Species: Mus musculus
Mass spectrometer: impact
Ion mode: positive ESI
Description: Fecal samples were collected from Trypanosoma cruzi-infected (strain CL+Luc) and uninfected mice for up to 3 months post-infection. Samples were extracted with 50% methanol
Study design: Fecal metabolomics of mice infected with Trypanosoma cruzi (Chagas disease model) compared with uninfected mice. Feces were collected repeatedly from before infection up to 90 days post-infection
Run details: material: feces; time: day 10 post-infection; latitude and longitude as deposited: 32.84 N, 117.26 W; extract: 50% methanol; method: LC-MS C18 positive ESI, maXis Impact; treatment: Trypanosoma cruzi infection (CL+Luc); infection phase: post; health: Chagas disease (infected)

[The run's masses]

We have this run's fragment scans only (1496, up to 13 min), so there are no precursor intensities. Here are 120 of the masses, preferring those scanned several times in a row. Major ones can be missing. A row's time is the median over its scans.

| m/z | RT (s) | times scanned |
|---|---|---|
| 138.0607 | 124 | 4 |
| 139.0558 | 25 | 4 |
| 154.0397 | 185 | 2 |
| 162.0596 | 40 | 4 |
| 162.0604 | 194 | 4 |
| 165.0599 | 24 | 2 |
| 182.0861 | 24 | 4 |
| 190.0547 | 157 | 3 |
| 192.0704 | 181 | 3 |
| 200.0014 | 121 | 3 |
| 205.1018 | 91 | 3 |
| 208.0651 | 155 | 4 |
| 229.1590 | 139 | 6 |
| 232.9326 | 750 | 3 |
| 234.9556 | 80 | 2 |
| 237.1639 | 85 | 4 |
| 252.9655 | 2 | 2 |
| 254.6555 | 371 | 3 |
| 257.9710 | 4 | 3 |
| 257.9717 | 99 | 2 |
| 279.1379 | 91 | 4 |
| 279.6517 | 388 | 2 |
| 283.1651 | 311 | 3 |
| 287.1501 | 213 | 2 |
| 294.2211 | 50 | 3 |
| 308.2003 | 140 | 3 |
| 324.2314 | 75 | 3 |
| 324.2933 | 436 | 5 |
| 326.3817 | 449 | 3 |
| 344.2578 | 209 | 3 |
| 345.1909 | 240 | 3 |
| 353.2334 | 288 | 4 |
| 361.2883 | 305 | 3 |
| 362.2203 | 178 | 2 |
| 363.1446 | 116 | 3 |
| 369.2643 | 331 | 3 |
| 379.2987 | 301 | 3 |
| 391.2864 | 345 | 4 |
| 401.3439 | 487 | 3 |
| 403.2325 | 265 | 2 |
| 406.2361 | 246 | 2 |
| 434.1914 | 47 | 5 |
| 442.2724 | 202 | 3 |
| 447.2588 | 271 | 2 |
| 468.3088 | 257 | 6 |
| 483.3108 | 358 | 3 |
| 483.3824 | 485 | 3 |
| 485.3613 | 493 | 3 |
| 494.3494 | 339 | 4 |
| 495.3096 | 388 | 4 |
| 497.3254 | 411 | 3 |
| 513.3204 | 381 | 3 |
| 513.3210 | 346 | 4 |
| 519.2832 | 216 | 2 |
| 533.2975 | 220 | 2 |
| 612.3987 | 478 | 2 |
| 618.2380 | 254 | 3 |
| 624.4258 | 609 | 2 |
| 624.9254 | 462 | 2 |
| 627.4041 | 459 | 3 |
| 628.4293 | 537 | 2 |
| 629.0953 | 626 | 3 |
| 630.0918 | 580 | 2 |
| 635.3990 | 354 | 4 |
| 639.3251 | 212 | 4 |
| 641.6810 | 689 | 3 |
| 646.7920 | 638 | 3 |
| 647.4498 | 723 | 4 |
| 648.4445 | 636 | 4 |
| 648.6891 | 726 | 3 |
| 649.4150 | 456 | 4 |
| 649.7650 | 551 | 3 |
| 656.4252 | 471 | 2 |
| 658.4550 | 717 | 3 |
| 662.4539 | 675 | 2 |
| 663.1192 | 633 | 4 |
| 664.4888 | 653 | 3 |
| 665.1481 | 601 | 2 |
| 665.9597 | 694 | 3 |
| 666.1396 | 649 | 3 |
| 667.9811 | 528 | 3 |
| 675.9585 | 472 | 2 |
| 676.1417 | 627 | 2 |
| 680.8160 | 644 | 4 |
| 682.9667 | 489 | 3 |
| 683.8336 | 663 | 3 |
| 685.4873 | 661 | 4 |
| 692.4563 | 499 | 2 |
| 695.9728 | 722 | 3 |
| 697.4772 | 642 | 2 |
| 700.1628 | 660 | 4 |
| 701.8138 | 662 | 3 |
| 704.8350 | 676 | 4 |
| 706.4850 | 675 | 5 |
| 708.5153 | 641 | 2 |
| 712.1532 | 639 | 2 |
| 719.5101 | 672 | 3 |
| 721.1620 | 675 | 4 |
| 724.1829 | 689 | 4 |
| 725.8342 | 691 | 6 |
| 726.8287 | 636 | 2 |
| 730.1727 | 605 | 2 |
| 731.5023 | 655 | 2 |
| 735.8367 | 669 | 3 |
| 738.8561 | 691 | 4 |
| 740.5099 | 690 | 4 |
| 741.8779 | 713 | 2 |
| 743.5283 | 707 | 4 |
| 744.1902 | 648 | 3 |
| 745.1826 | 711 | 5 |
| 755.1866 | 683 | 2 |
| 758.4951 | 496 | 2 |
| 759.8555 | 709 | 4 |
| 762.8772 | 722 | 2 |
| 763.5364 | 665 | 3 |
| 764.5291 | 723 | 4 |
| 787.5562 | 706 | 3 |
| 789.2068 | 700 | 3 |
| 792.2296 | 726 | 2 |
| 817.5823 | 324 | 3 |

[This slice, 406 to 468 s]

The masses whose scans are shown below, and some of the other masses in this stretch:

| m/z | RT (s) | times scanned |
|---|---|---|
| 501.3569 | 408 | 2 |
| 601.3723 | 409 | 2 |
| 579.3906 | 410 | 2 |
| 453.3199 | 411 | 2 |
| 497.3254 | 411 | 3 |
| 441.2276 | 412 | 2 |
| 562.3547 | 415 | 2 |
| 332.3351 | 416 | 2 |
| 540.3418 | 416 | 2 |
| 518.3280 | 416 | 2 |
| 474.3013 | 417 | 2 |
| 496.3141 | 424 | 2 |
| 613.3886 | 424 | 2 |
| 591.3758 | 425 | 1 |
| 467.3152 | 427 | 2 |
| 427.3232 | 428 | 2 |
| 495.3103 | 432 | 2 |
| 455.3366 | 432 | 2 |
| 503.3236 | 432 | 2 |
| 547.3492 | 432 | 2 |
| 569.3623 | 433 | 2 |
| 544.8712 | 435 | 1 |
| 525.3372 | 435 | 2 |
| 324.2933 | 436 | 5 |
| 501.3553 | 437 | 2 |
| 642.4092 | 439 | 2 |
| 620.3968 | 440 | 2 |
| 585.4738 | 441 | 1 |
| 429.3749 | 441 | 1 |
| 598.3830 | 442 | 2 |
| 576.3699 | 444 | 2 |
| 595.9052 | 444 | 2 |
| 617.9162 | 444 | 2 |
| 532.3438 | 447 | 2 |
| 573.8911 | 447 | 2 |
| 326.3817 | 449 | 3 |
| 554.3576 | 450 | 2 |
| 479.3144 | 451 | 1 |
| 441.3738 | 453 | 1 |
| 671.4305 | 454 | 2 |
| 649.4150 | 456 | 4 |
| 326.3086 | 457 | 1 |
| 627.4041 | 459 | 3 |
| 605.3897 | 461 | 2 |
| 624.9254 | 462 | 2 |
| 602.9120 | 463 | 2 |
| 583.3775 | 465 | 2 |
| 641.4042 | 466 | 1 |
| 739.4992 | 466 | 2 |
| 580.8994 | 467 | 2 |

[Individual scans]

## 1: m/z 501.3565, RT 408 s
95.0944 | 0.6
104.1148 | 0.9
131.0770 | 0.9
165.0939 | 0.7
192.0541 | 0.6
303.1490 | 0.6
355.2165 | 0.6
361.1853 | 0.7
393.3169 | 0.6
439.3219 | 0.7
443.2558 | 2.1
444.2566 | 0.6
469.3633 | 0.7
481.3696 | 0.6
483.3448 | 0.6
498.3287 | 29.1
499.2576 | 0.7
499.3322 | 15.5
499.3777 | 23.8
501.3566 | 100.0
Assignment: Best ion formula, uncertain: C29H50NaO5+. Another ion of the same compound would help confirm this.

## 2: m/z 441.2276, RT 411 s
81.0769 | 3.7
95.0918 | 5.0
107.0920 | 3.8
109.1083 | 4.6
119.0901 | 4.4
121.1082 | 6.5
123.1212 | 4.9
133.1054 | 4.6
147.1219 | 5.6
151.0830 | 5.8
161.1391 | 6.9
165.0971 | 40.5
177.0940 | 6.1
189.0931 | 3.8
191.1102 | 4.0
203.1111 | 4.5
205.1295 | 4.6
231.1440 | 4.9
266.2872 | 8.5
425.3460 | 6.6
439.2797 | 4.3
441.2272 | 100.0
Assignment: Best ion formula, uncertain: C24H34NaO6+. A better scan would help confirm this.

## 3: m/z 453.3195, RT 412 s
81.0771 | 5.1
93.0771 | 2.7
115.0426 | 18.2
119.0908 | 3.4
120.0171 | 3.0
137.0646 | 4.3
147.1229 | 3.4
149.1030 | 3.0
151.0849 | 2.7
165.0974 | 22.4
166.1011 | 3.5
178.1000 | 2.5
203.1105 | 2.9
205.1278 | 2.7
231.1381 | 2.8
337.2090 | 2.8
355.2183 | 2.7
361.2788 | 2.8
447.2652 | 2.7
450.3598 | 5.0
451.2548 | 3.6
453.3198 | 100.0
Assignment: Best ion formula, uncertain: C24H46NaO6+. A better scan would help confirm this.

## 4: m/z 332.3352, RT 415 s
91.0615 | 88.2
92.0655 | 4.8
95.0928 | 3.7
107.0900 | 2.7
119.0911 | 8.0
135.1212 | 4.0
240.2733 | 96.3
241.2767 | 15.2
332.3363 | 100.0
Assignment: Best ion formula, uncertain: C23H42N+. A better scan would help confirm this. Much of the strong signal is not assigned to this ion.

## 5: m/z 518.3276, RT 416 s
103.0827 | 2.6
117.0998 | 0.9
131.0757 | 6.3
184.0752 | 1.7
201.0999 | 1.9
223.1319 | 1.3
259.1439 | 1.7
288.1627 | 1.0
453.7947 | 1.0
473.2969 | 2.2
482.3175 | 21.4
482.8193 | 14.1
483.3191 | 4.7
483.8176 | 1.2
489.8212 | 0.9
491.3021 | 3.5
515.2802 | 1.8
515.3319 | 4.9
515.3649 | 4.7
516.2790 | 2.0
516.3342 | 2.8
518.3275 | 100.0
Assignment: Best ion formula, uncertain: C26H49NO7P+. A better scan would help confirm this.

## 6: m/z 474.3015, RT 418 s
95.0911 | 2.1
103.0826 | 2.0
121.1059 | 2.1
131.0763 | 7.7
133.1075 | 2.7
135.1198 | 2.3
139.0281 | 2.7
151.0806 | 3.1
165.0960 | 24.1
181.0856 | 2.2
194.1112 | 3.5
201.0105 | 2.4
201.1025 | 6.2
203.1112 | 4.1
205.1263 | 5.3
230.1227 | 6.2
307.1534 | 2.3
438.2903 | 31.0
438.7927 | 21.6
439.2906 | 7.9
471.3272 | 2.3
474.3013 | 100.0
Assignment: Unassigned.

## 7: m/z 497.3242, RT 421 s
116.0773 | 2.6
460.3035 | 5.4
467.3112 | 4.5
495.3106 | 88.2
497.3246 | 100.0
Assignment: Best ion formula, uncertain: C29H46NaO5+. A better scan would help confirm this.

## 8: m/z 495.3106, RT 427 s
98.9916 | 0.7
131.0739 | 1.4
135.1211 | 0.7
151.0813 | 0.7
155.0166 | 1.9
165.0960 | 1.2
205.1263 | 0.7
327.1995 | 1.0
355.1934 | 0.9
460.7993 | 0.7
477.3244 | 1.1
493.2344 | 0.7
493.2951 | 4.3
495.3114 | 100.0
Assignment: Best ion formula, uncertain: C26H43N2O7+. A better scan would help confirm this.

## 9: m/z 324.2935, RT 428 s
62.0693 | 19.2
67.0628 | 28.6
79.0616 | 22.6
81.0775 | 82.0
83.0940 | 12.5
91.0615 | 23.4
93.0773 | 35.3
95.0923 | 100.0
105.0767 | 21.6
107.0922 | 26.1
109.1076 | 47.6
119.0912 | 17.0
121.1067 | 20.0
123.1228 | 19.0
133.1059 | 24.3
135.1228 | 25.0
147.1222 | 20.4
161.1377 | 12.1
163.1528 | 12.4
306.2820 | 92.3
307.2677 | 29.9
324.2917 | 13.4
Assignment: Best ion formula, uncertain: C20H38NO2+. A better scan would help confirm this. Much of the strong signal is not assigned to this ion.

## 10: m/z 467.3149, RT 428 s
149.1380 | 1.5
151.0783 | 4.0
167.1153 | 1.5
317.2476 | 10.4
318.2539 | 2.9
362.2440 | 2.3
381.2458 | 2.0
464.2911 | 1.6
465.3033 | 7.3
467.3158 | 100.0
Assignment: Best ion formula, uncertain: C28H44NaO4+. A better scan would help confirm this.

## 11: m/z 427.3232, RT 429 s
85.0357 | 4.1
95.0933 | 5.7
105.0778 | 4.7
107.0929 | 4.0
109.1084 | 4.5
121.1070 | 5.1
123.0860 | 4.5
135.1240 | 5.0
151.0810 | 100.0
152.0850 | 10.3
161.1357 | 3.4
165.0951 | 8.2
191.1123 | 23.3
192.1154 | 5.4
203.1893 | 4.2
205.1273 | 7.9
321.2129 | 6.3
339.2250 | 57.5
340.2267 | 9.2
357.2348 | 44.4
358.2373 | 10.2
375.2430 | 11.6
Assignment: Best ion formula, uncertain: C28H43O3+. Much of the strong signal is not assigned to this ion.

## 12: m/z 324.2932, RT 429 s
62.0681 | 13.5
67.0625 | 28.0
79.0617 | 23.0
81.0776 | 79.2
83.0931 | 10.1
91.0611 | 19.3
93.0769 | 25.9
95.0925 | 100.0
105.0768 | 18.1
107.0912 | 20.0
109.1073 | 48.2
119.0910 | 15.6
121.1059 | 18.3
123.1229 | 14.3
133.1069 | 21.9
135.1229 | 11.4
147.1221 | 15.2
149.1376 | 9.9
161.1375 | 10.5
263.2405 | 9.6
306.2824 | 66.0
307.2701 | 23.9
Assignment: Composition C20H38NO2+; not identified further. A better scan would help confirm this. Much of the strong signal is not assigned to this ion.

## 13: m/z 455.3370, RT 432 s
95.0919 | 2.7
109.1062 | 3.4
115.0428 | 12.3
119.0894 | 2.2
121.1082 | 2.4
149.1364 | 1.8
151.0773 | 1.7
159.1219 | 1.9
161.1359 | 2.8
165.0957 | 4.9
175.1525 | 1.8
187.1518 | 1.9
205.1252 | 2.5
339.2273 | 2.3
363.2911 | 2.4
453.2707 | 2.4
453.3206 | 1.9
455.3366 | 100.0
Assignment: Best ion formula, uncertain: C24H48NaO6+. A better scan would help confirm this.

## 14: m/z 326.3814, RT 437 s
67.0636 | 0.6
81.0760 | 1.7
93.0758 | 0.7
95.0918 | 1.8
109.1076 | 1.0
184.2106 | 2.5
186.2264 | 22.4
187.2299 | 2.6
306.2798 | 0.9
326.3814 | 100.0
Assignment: Best ion formula, uncertain: C22H48N+. A better scan would help confirm this.

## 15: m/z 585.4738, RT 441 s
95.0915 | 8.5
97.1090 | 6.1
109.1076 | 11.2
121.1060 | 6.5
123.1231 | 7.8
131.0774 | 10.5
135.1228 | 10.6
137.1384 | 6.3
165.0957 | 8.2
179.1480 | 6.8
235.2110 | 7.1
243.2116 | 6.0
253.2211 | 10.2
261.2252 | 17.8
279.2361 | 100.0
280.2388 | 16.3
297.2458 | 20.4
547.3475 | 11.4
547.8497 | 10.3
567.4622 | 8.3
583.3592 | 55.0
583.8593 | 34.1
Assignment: Best ion formula, uncertain: C34H65O7+. A better scan would help confirm this.

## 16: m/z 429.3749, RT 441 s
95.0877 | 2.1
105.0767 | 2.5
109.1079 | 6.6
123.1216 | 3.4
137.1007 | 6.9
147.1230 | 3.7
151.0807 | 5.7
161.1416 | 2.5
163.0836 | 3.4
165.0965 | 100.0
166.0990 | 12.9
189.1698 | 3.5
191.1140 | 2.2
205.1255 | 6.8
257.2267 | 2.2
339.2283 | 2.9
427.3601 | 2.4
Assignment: Composition C29H49O2+; not identified further. A better scan would help confirm this. Much of the strong signal is not assigned to this ion.

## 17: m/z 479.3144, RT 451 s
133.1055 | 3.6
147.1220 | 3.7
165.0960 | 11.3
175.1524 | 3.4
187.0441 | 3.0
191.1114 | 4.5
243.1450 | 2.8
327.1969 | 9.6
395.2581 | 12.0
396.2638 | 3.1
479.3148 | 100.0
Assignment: Ion C29H44NaO4+, likely [M+Na]+ of C29H44O4; structure open.

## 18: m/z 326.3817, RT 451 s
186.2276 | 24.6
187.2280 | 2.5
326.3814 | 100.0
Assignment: Composition C22H48N+; not identified further. A better scan would help confirm this.

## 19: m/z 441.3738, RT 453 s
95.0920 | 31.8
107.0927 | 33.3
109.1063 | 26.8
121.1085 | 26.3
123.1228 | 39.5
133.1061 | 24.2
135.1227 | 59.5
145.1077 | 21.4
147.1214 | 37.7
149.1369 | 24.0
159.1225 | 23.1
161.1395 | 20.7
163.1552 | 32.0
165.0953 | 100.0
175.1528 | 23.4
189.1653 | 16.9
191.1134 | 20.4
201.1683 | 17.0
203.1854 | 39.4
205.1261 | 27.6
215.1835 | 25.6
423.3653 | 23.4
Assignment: Best ion formula, uncertain: C30H49O2+. Much of the strong signal is not assigned to this ion.

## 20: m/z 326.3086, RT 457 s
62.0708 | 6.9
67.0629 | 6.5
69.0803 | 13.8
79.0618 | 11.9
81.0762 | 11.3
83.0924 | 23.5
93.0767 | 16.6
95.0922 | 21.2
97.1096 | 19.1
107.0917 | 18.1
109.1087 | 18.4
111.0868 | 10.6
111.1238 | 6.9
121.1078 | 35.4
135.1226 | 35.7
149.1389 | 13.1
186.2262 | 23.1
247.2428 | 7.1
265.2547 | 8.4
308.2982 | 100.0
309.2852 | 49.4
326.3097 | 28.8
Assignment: Ion C20H40NO2+, likely [M+H]+ of C20H39NO2; structure open.

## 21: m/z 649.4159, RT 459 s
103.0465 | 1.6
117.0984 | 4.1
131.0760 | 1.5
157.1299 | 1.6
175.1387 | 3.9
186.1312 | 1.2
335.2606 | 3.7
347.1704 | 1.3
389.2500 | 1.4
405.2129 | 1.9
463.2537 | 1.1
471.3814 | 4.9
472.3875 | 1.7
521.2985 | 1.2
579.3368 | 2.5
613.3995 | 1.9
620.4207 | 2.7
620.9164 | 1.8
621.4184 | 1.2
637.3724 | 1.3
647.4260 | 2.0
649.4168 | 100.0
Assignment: Precursor loses CO to 621.4184, 2 H2O to 613.3995.

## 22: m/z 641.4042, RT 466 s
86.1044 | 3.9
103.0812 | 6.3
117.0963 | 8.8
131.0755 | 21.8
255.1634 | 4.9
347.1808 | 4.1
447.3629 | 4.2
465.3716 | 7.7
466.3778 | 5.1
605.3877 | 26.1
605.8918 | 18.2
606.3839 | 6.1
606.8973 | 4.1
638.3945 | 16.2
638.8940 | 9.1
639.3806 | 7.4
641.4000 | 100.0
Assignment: Precursor loses 2 H2O to 605.3877, C6H8O6 to 465.3716.

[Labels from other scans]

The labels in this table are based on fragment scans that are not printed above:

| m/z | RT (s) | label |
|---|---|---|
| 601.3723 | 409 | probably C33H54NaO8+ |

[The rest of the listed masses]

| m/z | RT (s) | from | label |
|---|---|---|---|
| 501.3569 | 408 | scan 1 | tentatively C29H50NaO5+ |
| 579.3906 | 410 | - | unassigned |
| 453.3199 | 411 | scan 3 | tentatively C24H46NaO6+ |
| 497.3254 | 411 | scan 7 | tentatively C29H46NaO5+ |
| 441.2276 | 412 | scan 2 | tentatively C24H34NaO6+ |
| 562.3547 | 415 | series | probably a PEG-type polymer or detergent, in a series 44.026 Da apart in neutral mass |
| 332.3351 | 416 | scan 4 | tentatively C23H42N+ (the spectrum may be mixed) |
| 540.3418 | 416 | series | probably a PEG-type polymer or detergent, in a series 44.026 Da apart in neutral mass |
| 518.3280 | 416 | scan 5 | tentatively C26H49NO7P+, in a PEG-type series, so probably a contaminant |
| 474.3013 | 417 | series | probably a PEG-type polymer or detergent, in a series 44.026 Da apart in neutral mass |
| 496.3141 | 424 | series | probably a PEG-type polymer or detergent, in a series 44.026 Da apart in neutral mass |
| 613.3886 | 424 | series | probably a PEG-type polymer or detergent, in a series 44.026 Da apart in neutral mass |
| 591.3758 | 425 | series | probably a PEG-type polymer or detergent, in a series 44.026 Da apart in neutral mass |
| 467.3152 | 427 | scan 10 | tentatively C28H44NaO4+ |
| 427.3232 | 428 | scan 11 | tentatively C28H43O3+ (the spectrum may be mixed) |
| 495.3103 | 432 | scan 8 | tentatively C26H43N2O7+ |
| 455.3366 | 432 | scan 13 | tentatively C24H48NaO6+ |
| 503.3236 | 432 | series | probably a PEG-type polymer or detergent, in a series 44.026 Da apart in neutral mass |
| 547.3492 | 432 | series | probably a PEG-type polymer or detergent, in a series 44.026 Da apart in neutral mass |
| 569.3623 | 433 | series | probably a PEG-type polymer or detergent, in a series 44.026 Da apart in neutral mass |
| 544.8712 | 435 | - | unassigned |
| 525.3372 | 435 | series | probably a PEG-type polymer or detergent, in a series 44.026 Da apart in neutral mass |
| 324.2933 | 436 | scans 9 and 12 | tentatively C20H38NO2+ (the spectrum may be mixed) |
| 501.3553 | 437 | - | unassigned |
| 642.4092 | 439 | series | probably a PEG-type polymer or detergent, in a series 44.026 Da apart in neutral mass |
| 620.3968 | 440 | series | probably a PEG-type polymer or detergent, in a series 44.026 Da apart in neutral mass |
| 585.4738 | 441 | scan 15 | tentatively C34H65O7+ |
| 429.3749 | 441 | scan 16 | probably C29H49O2+ (the spectrum may be mixed) |
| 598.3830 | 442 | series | probably a PEG-type polymer or detergent, in a series 44.026 Da apart in neutral mass |
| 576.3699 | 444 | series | probably a PEG-type polymer or detergent, in a series 44.026 Da apart in neutral mass |
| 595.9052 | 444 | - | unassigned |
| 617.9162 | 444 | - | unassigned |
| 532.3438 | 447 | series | probably a PEG-type polymer or detergent, in a series 44.026 Da apart in neutral mass |
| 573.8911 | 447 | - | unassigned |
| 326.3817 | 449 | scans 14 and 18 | tentatively C22H48N+ |
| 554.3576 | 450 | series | probably a PEG-type polymer or detergent, in a series 44.026 Da apart in neutral mass |
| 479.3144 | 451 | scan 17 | probably C29H44O4 [M+Na]+ |
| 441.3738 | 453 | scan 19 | tentatively C30H49O2+ (the spectrum may be mixed) |
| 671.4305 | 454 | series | probably a PEG-type polymer or detergent, in a series 44.026 Da apart in neutral mass |
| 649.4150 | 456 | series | probably a PEG-type polymer or detergent, in a series 44.026 Da apart in neutral mass |
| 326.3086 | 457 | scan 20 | probably C20H39NO2 [M+H]+ |
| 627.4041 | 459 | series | probably a PEG-type polymer or detergent, in a series 44.026 Da apart in neutral mass |
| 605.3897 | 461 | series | probably a PEG-type polymer or detergent, in a series 44.026 Da apart in neutral mass |
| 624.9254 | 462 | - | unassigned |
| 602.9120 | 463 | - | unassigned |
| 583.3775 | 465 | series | probably a PEG-type polymer or detergent, in a series 44.026 Da apart in neutral mass |
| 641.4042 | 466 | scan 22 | unassigned |
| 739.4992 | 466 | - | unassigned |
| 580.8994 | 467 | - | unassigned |